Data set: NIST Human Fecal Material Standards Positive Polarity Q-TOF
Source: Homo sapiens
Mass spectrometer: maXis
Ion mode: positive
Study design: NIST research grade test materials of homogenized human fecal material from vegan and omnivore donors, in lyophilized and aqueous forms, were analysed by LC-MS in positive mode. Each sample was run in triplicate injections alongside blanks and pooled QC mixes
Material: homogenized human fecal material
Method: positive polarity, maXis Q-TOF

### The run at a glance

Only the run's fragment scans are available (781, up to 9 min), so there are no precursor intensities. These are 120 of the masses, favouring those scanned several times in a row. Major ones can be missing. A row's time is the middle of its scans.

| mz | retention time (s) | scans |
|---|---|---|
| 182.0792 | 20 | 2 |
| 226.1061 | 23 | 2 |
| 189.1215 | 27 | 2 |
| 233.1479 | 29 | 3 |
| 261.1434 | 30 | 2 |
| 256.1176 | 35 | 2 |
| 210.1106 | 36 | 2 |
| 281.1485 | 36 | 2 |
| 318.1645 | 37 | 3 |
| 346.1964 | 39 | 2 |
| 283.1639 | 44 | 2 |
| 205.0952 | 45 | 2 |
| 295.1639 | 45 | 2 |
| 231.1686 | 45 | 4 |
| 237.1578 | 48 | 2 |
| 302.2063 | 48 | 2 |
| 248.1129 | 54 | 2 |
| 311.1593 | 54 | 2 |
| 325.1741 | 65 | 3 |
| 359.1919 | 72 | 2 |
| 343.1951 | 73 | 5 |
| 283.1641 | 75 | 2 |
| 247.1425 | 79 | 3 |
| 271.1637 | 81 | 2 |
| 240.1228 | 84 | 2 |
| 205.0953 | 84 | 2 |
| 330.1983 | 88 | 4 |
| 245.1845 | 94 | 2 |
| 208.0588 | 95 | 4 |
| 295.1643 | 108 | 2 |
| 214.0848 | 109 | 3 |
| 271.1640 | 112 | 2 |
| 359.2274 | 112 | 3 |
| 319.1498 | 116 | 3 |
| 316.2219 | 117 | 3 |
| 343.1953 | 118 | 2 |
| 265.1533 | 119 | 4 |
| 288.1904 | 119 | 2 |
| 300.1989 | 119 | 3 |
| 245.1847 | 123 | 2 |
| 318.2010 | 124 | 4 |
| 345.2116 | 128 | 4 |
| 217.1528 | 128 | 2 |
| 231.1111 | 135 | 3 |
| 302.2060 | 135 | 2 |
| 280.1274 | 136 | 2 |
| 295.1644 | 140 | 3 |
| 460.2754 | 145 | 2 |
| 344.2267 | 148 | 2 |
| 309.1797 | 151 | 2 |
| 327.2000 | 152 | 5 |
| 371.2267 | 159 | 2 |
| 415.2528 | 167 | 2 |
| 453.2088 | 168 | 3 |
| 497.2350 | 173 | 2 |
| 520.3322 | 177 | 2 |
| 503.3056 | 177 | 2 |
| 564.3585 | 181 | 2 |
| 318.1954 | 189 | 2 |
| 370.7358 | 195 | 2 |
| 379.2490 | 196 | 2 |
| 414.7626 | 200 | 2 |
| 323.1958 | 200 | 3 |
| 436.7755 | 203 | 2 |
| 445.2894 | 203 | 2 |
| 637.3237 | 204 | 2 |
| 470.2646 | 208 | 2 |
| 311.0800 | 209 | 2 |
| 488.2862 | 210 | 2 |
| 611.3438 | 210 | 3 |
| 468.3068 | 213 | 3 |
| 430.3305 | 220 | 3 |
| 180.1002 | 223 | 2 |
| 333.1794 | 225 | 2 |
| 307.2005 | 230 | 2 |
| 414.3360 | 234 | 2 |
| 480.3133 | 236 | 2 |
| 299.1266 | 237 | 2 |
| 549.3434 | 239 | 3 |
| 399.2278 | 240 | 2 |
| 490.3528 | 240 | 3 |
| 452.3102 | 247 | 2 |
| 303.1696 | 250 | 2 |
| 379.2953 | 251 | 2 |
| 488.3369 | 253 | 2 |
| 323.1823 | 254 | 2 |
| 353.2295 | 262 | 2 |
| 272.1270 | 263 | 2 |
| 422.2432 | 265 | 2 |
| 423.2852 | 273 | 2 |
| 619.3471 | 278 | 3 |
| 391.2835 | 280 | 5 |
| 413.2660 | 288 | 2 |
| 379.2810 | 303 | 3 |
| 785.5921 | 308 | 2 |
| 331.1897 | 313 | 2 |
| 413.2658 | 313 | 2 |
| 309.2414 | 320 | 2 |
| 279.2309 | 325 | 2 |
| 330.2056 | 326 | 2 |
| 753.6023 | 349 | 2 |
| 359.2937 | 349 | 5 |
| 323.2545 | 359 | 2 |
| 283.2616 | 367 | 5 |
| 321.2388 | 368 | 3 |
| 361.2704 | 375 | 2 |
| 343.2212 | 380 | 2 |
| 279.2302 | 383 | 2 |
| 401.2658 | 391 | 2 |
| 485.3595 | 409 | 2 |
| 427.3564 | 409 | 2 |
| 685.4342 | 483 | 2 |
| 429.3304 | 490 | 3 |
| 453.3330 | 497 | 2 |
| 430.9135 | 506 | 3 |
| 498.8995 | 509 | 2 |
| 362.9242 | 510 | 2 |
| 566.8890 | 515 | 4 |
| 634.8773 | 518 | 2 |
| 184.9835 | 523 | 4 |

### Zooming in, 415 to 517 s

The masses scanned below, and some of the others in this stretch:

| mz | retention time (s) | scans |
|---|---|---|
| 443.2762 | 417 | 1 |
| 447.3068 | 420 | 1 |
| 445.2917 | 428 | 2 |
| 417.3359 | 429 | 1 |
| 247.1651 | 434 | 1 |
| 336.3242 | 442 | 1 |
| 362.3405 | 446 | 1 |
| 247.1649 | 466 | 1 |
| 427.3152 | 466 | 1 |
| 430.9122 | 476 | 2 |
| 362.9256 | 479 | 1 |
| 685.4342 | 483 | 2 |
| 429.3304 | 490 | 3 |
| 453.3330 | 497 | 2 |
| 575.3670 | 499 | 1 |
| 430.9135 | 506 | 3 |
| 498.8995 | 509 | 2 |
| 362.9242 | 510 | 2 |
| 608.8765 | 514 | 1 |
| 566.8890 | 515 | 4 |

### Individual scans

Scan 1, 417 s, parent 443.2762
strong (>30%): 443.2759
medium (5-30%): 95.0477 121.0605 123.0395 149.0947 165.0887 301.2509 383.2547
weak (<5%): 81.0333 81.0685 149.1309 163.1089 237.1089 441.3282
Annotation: Ion C25H40NaO5+, likely [M+Na]+ of C25H40O5; structure open. A better scan would help confirm this.
Fragment ions:
- 81.0333: C5H5O+
- 81.0685: C6H9+
- 95.0477: C6H7O+
- 121.0605: C6H10NaO+
- 123.0395: C5H8NaO2+
- 149.0947: C10H13O+
- 149.1309: C11H17+
- 165.0887: C10H13O2+
- 301.2509: C21H33O+ (C4H7NaO4 lost)
- 443.2759: C25H40NaO5+ (precursor)

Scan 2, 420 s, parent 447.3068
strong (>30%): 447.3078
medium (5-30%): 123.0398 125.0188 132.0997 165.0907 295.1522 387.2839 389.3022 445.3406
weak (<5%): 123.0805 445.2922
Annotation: Precursor loses C2H4O2 to 387.2839. By mass alone: 123.0805 C8H11O+.

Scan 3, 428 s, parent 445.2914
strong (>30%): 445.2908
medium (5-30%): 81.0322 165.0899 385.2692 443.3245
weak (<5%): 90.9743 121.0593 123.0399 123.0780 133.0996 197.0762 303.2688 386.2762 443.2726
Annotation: Ion C25H42NaO5+, likely [M+Na]+ of C25H42O5; structure open. A better scan would help confirm this.
Fragment ions:
- 81.0322: C5H5O+
- 123.0399: C5H8NaO2+
- 133.0996: C10H13+
- 165.0899: C10H13O2+
- 197.0762: C8H14NaO4+
- 445.2908: C25H42NaO5+ (precursor)

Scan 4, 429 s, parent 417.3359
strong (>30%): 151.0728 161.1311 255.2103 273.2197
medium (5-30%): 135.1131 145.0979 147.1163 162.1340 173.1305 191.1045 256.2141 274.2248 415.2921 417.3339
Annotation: [M+H]+ of C27H44O3; a weak lead is Tigogenin, CC1CCC2(OC1)OC1CC3C4CCC5CC(O)CCC5(C)C4CCC3(C)C1C2C or something close to it. Class: Prenol lipids. A better scan would help confirm this.
Candidates for C27H44O3 [M+H]+, with the chance of each:
- 0.34 Tigogenin, CC1CCC2(OC1)OC1CC3C4CCC5CC(O)CCC5(C)C4CCC3(C)C1C2C
- 0.19 CC1CCC2(OC1)OC1CC3C4CCC5CCC(O)CC5(C)C4CCC3(C)C1C2C
- 0.06 CC1CCC2(OC1)OC1CC3C4CCC5CCCCC5(C)C4CC(O)C3(C)C1C2C
- 0.05 CC1=C(CCC(C)CO)OC2CC3C4CCC5CC(O)CCC5(C)C4CCC3(C)C12
- 0.36 not listed
Fragment ions:
- 147.1163: C11H15+
- 151.0728: C9H11O2+
- 161.1311: C12H17+
- 173.1305: C13H17+
- 191.1045: C12H15O2+
- 255.2103: C19H27+ (C8H18O3 lost)
- 273.2197: C19H29O+ (C8H16O2 lost)
- 417.3339: C27H45O3+ (precursor)

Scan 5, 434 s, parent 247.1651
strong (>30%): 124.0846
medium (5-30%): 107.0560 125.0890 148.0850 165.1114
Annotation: Tentative composition C12H19N6+.
Fragment ions:
- 124.0846: C6H10N3+ (C6H9N3 lost)
- 148.0850: C8H10N3+ (C4H9N3 lost)
- 165.1114: C8H13N4+ (C4H6N2 lost)

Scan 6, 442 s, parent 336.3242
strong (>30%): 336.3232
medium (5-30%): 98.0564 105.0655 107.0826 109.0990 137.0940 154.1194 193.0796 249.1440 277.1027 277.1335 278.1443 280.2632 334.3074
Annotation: The ion is C22H42NO+. A better scan would help confirm this.

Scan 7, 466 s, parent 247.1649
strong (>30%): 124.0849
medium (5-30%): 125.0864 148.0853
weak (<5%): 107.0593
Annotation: Tentative composition C12H19N6+.
Fragment ions:
- 107.0593: C6H7N2+ (C6H12N4 lost)
- 124.0849: C6H10N3+ (C6H9N3 lost)
- 148.0853: C8H10N3+ (C4H9N3 lost)

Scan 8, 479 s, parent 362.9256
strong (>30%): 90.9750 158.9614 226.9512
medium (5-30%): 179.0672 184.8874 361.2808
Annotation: Reads as salt cluster ion.

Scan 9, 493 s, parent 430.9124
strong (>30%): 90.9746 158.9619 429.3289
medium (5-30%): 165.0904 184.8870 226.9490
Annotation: Reads as salt cluster ion.

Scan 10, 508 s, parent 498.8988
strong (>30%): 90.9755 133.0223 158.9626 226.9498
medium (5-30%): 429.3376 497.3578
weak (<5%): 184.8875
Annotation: Reads as salt cluster ion.

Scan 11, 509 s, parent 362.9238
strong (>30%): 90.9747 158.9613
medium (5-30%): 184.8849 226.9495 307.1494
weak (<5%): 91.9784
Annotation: Reads as salt cluster ion.

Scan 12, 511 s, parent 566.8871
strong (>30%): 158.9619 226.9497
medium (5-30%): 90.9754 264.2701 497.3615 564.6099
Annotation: Reads as salt cluster ion.

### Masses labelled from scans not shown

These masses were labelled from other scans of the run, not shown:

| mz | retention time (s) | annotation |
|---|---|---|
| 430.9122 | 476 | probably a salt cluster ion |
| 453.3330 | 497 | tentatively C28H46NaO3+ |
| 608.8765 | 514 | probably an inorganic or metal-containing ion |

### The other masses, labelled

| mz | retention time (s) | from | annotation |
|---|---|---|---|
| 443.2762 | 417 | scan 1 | probably C25H40O5 [M+Na]+ |
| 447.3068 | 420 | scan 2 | unknown |
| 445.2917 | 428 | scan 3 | probably C25H42O5 [M+Na]+ |
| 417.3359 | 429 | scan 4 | tentatively Tigogenin or an isomer, C27H44O3 [M+H]+ |
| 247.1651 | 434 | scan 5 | tentatively C12H19N6+ |
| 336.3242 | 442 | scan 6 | probably C22H42NO+ |
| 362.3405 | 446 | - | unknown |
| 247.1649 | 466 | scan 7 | tentatively C12H19N6+ |
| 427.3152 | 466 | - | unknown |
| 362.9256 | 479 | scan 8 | probably a salt cluster ion |
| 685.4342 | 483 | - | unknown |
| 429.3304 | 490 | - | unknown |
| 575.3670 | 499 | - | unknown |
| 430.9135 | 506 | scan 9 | probably a salt cluster ion |
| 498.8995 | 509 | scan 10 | probably a salt cluster ion |
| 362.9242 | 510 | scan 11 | probably a salt cluster ion |
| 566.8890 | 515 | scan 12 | probably a salt cluster ion |